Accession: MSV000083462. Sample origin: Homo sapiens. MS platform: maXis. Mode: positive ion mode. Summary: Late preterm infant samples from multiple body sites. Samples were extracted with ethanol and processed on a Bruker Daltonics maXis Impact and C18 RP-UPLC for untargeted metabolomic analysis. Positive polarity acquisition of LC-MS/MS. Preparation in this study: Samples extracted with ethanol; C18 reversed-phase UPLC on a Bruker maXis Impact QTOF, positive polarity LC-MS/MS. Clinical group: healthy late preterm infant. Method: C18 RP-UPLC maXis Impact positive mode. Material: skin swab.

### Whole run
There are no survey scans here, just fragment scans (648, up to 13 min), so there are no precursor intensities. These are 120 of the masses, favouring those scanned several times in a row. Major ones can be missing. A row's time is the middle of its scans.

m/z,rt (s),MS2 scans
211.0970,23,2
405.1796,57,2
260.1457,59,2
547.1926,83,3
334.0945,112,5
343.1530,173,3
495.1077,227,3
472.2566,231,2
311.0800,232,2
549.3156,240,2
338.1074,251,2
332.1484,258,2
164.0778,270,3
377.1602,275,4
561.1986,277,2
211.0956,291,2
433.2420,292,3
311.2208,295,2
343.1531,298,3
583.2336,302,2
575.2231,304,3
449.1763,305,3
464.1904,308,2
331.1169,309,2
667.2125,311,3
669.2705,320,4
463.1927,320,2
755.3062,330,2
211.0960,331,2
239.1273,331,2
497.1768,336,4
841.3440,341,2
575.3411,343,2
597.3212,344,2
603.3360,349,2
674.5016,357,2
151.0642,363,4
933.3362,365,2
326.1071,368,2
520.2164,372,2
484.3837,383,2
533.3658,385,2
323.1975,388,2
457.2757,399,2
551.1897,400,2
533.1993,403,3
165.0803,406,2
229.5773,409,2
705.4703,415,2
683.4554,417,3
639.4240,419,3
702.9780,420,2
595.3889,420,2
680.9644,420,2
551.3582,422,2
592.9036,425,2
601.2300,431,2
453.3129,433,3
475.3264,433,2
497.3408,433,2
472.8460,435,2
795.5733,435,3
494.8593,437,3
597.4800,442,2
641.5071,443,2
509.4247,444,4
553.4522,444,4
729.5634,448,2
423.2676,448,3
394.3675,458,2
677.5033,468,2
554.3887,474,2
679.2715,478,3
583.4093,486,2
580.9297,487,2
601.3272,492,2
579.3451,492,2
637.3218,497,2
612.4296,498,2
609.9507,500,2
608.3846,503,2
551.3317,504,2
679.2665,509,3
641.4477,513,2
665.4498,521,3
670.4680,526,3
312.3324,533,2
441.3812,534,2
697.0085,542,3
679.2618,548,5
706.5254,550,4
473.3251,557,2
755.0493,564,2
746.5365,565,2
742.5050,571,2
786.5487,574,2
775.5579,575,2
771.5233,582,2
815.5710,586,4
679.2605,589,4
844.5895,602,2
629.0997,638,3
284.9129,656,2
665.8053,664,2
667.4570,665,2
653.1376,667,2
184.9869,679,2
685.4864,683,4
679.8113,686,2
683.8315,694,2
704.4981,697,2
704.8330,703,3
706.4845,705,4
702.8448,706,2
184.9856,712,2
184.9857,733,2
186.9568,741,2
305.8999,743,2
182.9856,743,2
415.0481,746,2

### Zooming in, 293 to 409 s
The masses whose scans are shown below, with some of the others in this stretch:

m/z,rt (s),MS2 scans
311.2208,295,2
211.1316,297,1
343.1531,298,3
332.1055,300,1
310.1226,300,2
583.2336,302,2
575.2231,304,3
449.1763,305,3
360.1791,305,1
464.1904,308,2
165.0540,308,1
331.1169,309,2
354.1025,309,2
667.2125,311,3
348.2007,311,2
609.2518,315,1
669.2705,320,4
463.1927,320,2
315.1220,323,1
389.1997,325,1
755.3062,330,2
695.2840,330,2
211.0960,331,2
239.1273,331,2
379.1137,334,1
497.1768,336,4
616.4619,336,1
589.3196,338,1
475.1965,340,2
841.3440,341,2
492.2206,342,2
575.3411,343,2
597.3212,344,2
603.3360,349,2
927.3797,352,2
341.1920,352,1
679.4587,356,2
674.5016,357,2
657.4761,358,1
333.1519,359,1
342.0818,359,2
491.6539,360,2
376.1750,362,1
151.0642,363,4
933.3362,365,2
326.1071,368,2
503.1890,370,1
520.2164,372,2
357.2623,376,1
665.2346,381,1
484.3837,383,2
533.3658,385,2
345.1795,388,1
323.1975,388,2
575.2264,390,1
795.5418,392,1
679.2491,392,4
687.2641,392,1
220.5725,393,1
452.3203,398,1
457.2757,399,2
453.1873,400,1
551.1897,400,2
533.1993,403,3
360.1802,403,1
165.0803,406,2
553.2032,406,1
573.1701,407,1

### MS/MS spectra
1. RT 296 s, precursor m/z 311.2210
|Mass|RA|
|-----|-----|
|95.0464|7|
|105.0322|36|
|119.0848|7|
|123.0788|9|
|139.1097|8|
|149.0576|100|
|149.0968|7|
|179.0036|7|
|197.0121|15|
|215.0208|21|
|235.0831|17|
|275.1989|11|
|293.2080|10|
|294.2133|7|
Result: The ion is C18H31O4+. A better scan would help confirm this. Much of the strong signal is not assigned to this ion.

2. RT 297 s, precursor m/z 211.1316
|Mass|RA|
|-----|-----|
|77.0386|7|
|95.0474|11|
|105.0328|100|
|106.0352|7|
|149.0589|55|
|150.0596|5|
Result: Likely formula C12H18O3 ([M+H]+, ion C12H19O3+). A better scan would help confirm this. Estimated probability 0.82.
Peak assignments:
  77.0386 = C6H5+
  95.0474 = C6H7O+
  105.0328 = C7H5O+
  149.0589 = C9H9O2+

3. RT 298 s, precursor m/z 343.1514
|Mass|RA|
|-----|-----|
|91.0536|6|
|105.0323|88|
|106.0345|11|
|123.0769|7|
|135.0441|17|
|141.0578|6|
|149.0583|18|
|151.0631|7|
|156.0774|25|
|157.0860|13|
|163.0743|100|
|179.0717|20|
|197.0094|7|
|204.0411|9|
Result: Tentatively Di(propylene glycol) dibenzoate, CC(COCC(C)OC(=O)c1ccccc1)OC(=O)c1ccccc1 or a related isomer (C20H22O5, [M+H]+). A better scan would help confirm this. Estimated probability 0.58.
Candidates for C20H22O5 [M+H]+, with the chance of each:
  Di(propylene glycol) dibenzoate, CC(COCC(C)OC(=O)c1ccccc1)OC(=O)c1ccccc1 39%
  2-(2-benzoyloxypropoxy)propyl benzoate, CC(COC(=O)c1ccccc1)OCC(C)OC(=O)c1ccccc1 23%
  3-(3-benzoyloxypropoxy)propyl benzoate, O=C(OCCCOCCCOC(=O)c1ccccc1)c1ccccc1 9%
  3-(2-benzoyloxypropoxy)propyl benzoate, CC(COCCCOC(=O)c1ccccc1)OC(=O)c1ccccc1 3%
  something else 26%
Peak assignments:
  91.0536 = C7H7+
  105.0323 = C7H5O+
  135.0441 = C8H7O2+
  149.0583 = C9H9O2+
  157.0860 = C8H13O3+
  163.0743 = C10H11O2+
  179.0717 = C10H11O3+

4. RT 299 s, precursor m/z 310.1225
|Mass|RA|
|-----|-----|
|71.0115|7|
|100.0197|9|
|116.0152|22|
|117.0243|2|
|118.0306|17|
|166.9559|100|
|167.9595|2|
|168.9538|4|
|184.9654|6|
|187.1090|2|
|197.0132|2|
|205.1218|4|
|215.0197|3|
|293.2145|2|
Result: Tentative composition C12H25NO4PS+. Estimated probability 0.67.
Candidates for C12H24NO4PS [M+H]+, with the chance of each:
  CCCCOP(=O)(OCCCC)SC=CC(=O)NC (in silico) 13%
  something else 87%
Peak assignments:
  116.0152 = C4H6NOS+
  166.9559 = C3H4O4PS+

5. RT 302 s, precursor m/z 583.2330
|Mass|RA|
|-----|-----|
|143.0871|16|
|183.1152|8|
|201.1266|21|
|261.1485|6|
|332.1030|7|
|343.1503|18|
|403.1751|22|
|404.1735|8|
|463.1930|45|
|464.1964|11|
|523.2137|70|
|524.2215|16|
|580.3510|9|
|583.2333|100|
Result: Likely formula C26H40O13 ([M+Na]+, ion C26H40NaO13+). Estimated probability 0.72.
Peak assignments:
  143.0871 = C11H11+
  343.1503 = C18H24NaO5+
  403.1751 = C20H28NaO7+
  523.2137 = C24H36NaO11+
  583.2333 = precursor

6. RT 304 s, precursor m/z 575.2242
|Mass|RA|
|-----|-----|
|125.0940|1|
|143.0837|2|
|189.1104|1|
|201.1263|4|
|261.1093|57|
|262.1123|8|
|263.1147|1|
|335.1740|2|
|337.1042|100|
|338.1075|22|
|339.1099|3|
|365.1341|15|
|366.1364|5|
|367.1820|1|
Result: Tentative composition C31H36NaO9+. Estimated probability 0.60.
Peak assignments:
  261.1093 = C13H18NaO4+
  365.1341 = C20H22NaO5+

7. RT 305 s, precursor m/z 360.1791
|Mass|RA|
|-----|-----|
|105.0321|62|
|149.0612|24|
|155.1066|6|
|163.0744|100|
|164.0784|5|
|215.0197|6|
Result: Tentatively Di(propylene glycol) dibenzoate, CC(COCC(C)OC(=O)c1ccccc1)OC(=O)c1ccccc1 (C20H22O5, [M+NH4]+). Estimated probability 0.62. Likely class: Benzene and substituted derivatives.
Candidates for C20H22O5 [M+NH4]+, with the chance of each:
  Di(propylene glycol) dibenzoate, CC(COCC(C)OC(=O)c1ccccc1)OC(=O)c1ccccc1 62%
  2-(2-benzoyloxypropoxy)propyl benzoate, CC(COC(=O)c1ccccc1)OCC(C)OC(=O)c1ccccc1 14%
  2-(1-benzoyloxypropan-2-yloxy)propyl benzoate, CC(COC(=O)c1ccccc1)OC(C)COC(=O)c1ccccc1 6%
  3-(3-benzoyloxypropoxy)propyl benzoate, O=C(OCCCOCCCOC(=O)c1ccccc1)c1ccccc1 4%
  something else 14%
Peak assignments:
  105.0321 = C7H5O+
  149.0612 = C9H9O2+
  155.1066 = C9H15O2+
  163.0744 = C10H11O2+

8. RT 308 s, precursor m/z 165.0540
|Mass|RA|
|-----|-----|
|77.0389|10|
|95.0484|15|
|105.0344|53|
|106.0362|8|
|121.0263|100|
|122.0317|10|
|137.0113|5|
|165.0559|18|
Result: The ion is C9H9O3+. A better scan would help confirm this. Much of the strong signal is not assigned to this ion.

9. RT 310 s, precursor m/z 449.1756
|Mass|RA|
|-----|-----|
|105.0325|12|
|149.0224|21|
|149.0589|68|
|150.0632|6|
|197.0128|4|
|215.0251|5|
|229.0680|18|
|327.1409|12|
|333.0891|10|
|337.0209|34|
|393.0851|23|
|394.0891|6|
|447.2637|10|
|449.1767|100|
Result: Tentative composition C21H30NaO9+. A better scan would help confirm this. Estimated probability 0.84.
Peak assignments:
  229.0680 = C8H14NaO6+
  449.1767 = precursor

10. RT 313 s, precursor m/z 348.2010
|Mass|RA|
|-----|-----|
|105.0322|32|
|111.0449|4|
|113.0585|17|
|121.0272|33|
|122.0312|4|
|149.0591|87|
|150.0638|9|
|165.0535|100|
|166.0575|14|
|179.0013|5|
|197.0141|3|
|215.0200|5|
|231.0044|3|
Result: Tentative composition C16H30NO7+. Estimated probability 0.50.
Candidates for C16H26O7 [M+NH4]+, with the chance of each:
  Tetraethylene glycol dimethacrylate, C=C(C)C(=O)OCCOCCOCCOCCOC(=O)C(=C)C 43%
  something else 57%
Peak assignments:
  105.0322 = C7H5O+
  113.0585 = C6H9O2+
  121.0272 = C7H5O2+
  149.0591 = C9H9O2+
  165.0535 = C9H9O3+

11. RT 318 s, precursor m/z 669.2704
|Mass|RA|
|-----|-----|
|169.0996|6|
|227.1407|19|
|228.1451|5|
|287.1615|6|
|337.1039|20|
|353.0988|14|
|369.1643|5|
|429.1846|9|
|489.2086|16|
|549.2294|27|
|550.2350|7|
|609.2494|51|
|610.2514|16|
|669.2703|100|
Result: Tentative composition C30H46NaO15+. A better scan would help confirm this. Estimated probability 0.72.
Peak assignments:
  227.1407 = C14H20NaO+
  369.1643 = C20H26NaO5+
  429.1846 = C22H30NaO7+
  489.2086 = C24H34NaO9+
  609.2494 = C28H42NaO13+
  669.2703 = precursor

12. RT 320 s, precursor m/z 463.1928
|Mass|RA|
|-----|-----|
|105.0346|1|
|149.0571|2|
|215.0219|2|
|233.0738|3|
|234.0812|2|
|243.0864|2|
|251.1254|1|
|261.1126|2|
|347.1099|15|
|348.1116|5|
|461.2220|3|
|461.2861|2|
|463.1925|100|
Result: Likely formula C22H32O9 ([M+Na]+, ion C22H32NaO9+). Estimated probability 0.84.
Peak assignments:
  105.0346 = C7H5O+
  149.0571 = C7H10NaO2+
  347.1099 = C16H20NaO7+
  463.1925 = precursor

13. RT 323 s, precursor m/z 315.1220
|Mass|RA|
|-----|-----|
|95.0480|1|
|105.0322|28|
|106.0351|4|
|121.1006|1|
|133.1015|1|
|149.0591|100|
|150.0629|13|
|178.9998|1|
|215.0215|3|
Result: Likely Diethylene glycol dibenzoate, O=C(OCCOCCOC(=O)c1ccccc1)c1ccccc1 (C18H18O5, [M+H]+). A better scan would help confirm this. Estimated probability 0.82.
Candidates for C18H18O5 [M+H]+, with the chance of each:
  Diethylene glycol dibenzoate, O=C(OCCOCCOC(=O)c1ccccc1)c1ccccc1 82%
  something else 18%
Peak assignments:
  105.0322 = C7H5O+ benzoyl
  149.0591 = C9H9O2+ (piece *CCOC(=O)c1ccccc1)

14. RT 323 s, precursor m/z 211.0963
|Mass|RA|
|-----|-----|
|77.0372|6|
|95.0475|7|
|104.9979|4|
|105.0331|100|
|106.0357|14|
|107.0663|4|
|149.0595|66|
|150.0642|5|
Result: Likely 2-(2-Hydroxyethoxy)ethyl benzoate, O=C(OCCOCCO)c1ccccc1 (C11H14O4, [M+H]+). Estimated probability 0.75. Likely class: Benzene and substituted derivatives.
Candidates for C11H14O4 [M+H]+, with the chance of each:
  2-(2-Hydroxyethoxy)ethyl benzoate, O=C(OCCOCCO)c1ccccc1 75%
  something else 25%
Peak assignments:
  77.0372 = C6H5+ phenyl
  95.0475 = C6H7O+
  105.0331 = C7H5O+ benzoyl
  149.0595 = C9H9O2+ (piece *CCOC(=O)c1ccccc1)

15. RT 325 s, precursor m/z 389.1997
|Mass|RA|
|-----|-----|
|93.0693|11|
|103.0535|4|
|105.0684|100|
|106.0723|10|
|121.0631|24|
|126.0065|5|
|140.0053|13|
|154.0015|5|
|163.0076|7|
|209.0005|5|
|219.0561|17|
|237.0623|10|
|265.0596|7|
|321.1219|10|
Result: Tentative composition C22H29O6+. Estimated probability 0.51.
Peak assignments:
  93.0693 = C7H9+
  103.0535 = C8H7+
  105.0684 = C8H9+
  121.0631 = C8H9O+

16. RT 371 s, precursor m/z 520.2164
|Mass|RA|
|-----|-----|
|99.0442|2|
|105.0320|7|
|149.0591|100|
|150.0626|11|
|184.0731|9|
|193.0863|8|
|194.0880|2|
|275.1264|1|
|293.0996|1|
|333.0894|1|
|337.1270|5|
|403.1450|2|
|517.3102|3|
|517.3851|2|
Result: Likely formula C26H30O10 ([M+NH4]+, ion C26H34NO10+). Estimated probability 0.91. Likely class: Benzene and substituted derivatives. A better scan would help confirm this.
Candidates for C26H30O10 [M+NH4]+, with the chance of each:
  O=C(CCC(=O)OCCOCCOC(=O)c1ccccc1)OCCOCCOC(=O)c1ccccc1 (in silico) 21%
  something else 79%
Peak assignments:
  105.0320 = C7H5O+
  149.0591 = C9H9O2+
  193.0863 = C11H13O3+
  337.1270 = C17H21O7+

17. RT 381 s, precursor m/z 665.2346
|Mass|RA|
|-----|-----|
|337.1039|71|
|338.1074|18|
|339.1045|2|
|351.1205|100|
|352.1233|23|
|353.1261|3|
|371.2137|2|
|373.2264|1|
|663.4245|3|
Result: Candidate ion formulas, none certain: C28H41O18+, score 0.09. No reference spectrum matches.

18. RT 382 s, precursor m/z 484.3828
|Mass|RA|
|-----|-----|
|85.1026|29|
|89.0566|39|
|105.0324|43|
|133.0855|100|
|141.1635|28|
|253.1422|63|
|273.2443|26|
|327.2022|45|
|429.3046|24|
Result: Tentative composition C24H54NO8+. A better scan would help confirm this. Estimated probability 0.73.
Candidates for C24H50O8 [M+NH4]+, with the chance of each:
  CCCCCCCCCCOCCOCCOCCOCCOCCOCCOCCO 29%
  something else 71%
Peak assignments:
  85.1026 = C6H13+
  105.0324 = C7H5O+
  133.0855 = C6H13O3+
  141.1635 = C10H21+
  253.1422 = C14H21O4+
  327.2022 = C14H31O8+

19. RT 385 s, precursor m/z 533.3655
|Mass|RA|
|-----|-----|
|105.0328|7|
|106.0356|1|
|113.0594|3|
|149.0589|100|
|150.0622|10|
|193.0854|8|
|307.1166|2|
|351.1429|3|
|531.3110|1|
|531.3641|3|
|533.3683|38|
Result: Tentative composition C26H54NaO9+. Another ion of the same compound would help confirm this. Estimated probability 0.58.

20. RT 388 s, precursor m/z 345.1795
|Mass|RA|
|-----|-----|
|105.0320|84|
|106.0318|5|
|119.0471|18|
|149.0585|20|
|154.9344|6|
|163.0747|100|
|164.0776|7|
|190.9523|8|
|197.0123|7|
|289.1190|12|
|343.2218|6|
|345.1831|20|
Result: Likely formula C15H31O5P ([M+Na]+, ion C15H31NaO5P+). Estimated probability 0.73. Likely class: Organic phosphonic acids and derivatives. A better scan would help confirm this.
Candidates for C15H31O5P [M+Na]+, with the chance of each:
  butyl 3-dibutoxyphosphorylpropanoate, CCCCOC(=O)CCP(=O)(OCCCC)OCCCC 33%
  butyl 2-dibutoxyphosphorylpropanoate, CCCCOC(=O)C(C)P(=O)(OCCCC)OCCCC 5%
  something else 62%
Peak assignments:
  289.1190 = C11H23NaO5P+
  345.1831 = precursor

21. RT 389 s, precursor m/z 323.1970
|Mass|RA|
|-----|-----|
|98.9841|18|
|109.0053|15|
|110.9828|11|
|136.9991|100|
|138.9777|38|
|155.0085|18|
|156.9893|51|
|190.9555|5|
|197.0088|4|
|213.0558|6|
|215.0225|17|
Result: Comes out with scan 20, and the two masses fit one molecule, C15H31O5P, as [M+Na]+ there and [M+H]+ here. That would make the ion C15H32O5P+.
Candidates for C15H31O5P [M+H]+, with the chance of each:
  butyl 3-dibutoxyphosphorylpropanoate, CCCCOC(=O)CCP(=O)(OCCCC)OCCCC 35%
  butyl 2-dibutoxyphosphorylpropanoate, CCCCOC(=O)C(C)P(=O)(OCCCC)OCCCC 7%
  something else 58%
Peak assignments:
  98.9841 = H4O4P+
  109.0053 = C2H6O3P+
  110.9828 = CH4O4P+
  136.9991 = C3H6O4P+
  138.9777 = C2H4O5P+

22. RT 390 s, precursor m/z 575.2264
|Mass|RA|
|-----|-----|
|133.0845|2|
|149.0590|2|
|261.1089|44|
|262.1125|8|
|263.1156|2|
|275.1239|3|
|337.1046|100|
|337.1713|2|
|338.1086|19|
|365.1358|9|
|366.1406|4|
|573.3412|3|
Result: Tentative composition C31H36NaO9+. Estimated probability 0.60.
Peak assignments:
  261.1089 = C13H18NaO4+

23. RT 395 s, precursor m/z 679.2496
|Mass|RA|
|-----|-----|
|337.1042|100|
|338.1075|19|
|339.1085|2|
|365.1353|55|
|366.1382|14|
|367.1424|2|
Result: Likely formula C19H20O5 ([2M+Na]+, ion C38H40NaO10+). Another ion of the same compound would help confirm this. Estimated probability 0.73.

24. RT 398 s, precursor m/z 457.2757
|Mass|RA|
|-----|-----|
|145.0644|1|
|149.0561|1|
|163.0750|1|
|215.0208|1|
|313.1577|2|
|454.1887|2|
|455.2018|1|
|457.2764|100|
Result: The ion is C22H42NaO8+.

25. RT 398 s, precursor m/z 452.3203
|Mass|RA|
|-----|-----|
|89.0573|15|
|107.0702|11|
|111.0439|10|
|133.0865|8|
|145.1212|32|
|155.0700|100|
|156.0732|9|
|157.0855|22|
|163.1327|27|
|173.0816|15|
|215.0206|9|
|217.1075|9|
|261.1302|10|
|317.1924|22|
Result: Tentatively Bis[2-(2-butoxyethoxy)ethyl] hexandioate, CCCCOCCOCCOC(=O)CCCCC(=O)OCCOCCOCCCC (C22H42O8, [M+NH4]+). Estimated probability 0.66.
Candidates for C22H42O8 [M+NH4]+, with the chance of each:
  Bis[2-(2-butoxyethoxy)ethyl] hexandioate, CCCCOCCOCCOC(=O)CCCCC(=O)OCCOCCOCCCC 66%
  bis[2-[2-(2-methylpropoxy)ethoxy]ethyl] hexanedioate, CC(C)COCCOCCOC(=O)CCCCC(=O)OCCOCCOCC(C)C 5%
  something else 29%
Peak assignments:
  107.0702 = C4H11O3+
  111.0439 = C6H7O2+
  133.0865 = C6H13O3+
  145.1212 = C8H17O2+
  155.0700 = C8H11O3+
  157.0855 = C8H13O3+
  163.1327 = C8H19O3+
  173.0816 = C8H13O4+
  217.1075 = C10H17O5+

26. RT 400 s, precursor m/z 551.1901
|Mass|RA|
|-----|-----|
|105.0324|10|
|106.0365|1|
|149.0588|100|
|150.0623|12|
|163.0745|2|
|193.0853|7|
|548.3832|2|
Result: Tentative composition C30H31O10+. A better scan would help confirm this. Estimated probability 0.80.
Peak assignments:
  105.0324 = C7H5O+
  149.0588 = C9H9O2+
  193.0853 = C11H13O3+

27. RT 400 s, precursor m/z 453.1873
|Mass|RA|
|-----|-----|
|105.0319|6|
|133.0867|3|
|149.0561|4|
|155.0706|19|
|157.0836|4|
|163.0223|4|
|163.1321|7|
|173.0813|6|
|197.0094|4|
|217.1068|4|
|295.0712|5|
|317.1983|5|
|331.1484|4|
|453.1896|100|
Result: Tentative composition C24H30NaO7+. A better scan would help confirm this. Estimated probability 0.69.
Candidates for C24H30O7 [M+Na]+, with the chance of each:
  CC(COCCOCCOCC(C)OC(=O)c1ccccc1)OC(=O)c1ccccc1 16%
  something else 84%
Peak assignments:
  149.0561 = C7H10NaO2+
  155.0706 = C8H11O3+
  157.0836 = C6H14NaO3+
  163.1321 = C8H19O3+
  173.0813 = C8H13O4+
  197.0094 = C8H5O6+
  331.1484 = C17H24NaO5+
  453.1896 = precursor

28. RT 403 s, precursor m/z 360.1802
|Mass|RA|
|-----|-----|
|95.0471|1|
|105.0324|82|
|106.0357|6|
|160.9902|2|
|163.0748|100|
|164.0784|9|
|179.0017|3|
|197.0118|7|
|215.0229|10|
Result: Tentatively Di(propylene glycol) dibenzoate, CC(COCC(C)OC(=O)c1ccccc1)OC(=O)c1ccccc1 (C20H22O5, [M+NH4]+). Estimated probability 0.62. Likely class: Benzene and substituted derivatives.
Candidates for C20H22O5 [M+NH4]+, with the chance of each:
  Di(propylene glycol) dibenzoate, CC(COCC(C)OC(=O)c1ccccc1)OC(=O)c1ccccc1 62%
  2-(2-benzoyloxypropoxy)propyl benzoate, CC(COC(=O)c1ccccc1)OCC(C)OC(=O)c1ccccc1 14%
  2-(1-benzoyloxypropan-2-yloxy)propyl benzoate, CC(COC(=O)c1ccccc1)OC(C)COC(=O)c1ccccc1 6%
  3-(3-benzoyloxypropoxy)propyl benzoate, O=C(OCCCOCCCOC(=O)c1ccccc1)c1ccccc1 4%
  something else 14%
Peak assignments:
  105.0324 = C7H5O+
  163.0748 = C10H11O2+

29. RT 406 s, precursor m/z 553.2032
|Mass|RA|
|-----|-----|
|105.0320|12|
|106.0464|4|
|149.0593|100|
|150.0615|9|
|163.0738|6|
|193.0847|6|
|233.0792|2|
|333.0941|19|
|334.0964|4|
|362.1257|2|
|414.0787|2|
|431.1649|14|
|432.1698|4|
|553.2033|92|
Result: Likely formula C28H34O10 ([M+Na]+, ion C28H34NaO10+). A better scan would help confirm this. Estimated probability 0.70.
Candidates for C28H34O10 [M+Na]+, with the chance of each:
  bis[2-(2-benzoyloxyethoxy)ethyl] hexanedioate, O=C(CCCCC(=O)OCCOCCOC(=O)c1ccccc1)OCCOCCOC(=O)c1ccccc1 26%
  something else 74%
Peak assignments:
  431.1649 = C21H28NaO8+
  553.2033 = precursor

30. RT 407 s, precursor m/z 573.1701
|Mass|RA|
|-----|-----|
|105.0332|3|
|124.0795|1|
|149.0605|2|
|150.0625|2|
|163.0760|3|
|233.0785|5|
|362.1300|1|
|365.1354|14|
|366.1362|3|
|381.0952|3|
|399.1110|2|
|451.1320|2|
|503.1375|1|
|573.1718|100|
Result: Tentative composition C30H30NaO10+. A better scan would help confirm this. Estimated probability 0.73.
Candidates for C30H30O10 [M+Na]+, with the chance of each:
  O=C(OCCOCCOC(=O)c1ccccc1C(=O)OCCOCCOC(=O)c1ccccc1)c1ccccc1 (in silico) 13%
  something else 87%
Peak assignments:
  105.0332 = C7H5O+
  149.0605 = C9H9O2+
  163.0760 = C10H11O2+
  399.1110 = C21H19O8+
  451.1320 = C23H24NaO8+
  573.1718 = precursor

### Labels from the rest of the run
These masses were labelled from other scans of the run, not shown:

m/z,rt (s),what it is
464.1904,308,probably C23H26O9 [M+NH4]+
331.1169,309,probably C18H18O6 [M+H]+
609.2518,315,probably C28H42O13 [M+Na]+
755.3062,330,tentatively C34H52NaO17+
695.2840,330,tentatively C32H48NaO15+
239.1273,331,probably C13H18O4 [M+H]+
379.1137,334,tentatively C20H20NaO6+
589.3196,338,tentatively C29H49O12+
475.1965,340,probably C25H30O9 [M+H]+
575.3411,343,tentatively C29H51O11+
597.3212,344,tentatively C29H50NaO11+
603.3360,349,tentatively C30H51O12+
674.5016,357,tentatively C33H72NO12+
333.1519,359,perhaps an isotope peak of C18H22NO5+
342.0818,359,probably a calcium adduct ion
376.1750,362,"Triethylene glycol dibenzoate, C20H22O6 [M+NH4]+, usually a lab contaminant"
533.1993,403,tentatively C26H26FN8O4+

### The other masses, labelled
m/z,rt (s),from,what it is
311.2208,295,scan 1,probably C18H31O4+ (the spectrum may be mixed)
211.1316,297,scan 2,probably C12H18O3 [M+H]+
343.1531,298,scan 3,"tentatively Di(propylene glycol) dibenzoate or an isomer, C20H22O5 [M+H]+, usually a lab contaminant"
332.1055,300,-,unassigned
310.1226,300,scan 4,tentatively C12H25NO4PS+
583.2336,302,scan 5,probably C26H40O13 [M+Na]+
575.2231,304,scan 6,tentatively C31H36NaO9+
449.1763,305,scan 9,tentatively C21H30NaO9+
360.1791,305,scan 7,"tentatively Di(propylene glycol) dibenzoate, C20H22O5 [M+NH4]+, usually a lab contaminant"
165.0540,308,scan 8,probably C9H9O3+ (the spectrum may be mixed)
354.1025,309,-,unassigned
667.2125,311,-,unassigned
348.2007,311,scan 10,tentatively C16H30NO7+
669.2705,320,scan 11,tentatively C30H46NaO15+
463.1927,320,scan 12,probably C22H32O9 [M+Na]+
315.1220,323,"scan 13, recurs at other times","likely Diethylene glycol dibenzoate, C18H18O5 [M+H]+, usually a lab contaminant (perhaps background, or a peak's tail)"
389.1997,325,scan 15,tentatively C22H29O6+
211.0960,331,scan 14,"likely 2-(2-Hydroxyethoxy)ethyl benzoate, C11H14O4 [M+H]+, usually a lab contaminant"
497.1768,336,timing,probably [M+Na]+ of the molecule that gives 475.1965 (C25H30O9)
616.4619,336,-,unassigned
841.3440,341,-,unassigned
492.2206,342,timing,probably [M+NH4]+ of the molecule that gives 475.1965 (C25H30O9)
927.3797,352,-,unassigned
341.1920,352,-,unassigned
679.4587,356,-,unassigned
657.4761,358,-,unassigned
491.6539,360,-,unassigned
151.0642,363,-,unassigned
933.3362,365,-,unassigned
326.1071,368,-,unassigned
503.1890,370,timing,probably [M+H]+ of the molecule that gives 520.2164 (C26H30O10)
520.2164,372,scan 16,probably C26H30O10 [M+NH4]+
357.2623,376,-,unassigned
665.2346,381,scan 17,unassigned
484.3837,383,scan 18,tentatively C24H54NO8+
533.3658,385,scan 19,tentatively C26H54NaO9+
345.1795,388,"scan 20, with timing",probably [M+Na]+ of the molecule that gives 323.1975 (C15H31O5P)
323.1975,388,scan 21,probably C15H31O5P [M+H]+
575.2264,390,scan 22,tentatively C31H36NaO9+
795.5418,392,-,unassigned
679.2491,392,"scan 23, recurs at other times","probably C19H20O5 [2M+Na]+ (perhaps background, or a peak's tail)"
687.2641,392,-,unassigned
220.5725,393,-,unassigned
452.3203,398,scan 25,"tentatively Bis[2-(2-butoxyethoxy)ethyl] hexandioate, C22H42O8 [M+NH4]+, usually a lab contaminant"
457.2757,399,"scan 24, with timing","probably [M+Na]+ of the molecule that gives 452.3203 (tentatively Bis[2-(2-butoxyethoxy)ethyl] hexandioate), usually a lab contaminant"
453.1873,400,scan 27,tentatively C24H30NaO7+
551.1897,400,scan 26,tentatively C30H31O10+
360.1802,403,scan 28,"tentatively Di(propylene glycol) dibenzoate, C20H22O5 [M+NH4]+, usually a lab contaminant"
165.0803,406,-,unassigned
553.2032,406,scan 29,probably C28H34O10 [M+Na]+
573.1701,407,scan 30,tentatively C30H30NaO10+

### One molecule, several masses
- At 340 s, 3 masses probably come from one molecule, C25H30O9: 475.1965 [M+H]+, 497.1768 [M+Na]+ and 492.2206 [M+NH4]+.
- At 372 s, 2 masses probably come from one molecule, C26H30O10: 520.2164 [M+NH4]+ and 503.1890 [M+H]+.
- At 388 s, 2 masses probably come from one molecule, C15H31O5P: 323.1975 [M+H]+ and 345.1795 [M+Na]+.
- At 398 s, 2 masses probably come from one molecule, tentatively Bis[2-(2-butoxyethoxy)ethyl] hexandioate (C22H42O8), usually a lab contaminant: 452.3203 [M+NH4]+ and 457.2757 [M+Na]+.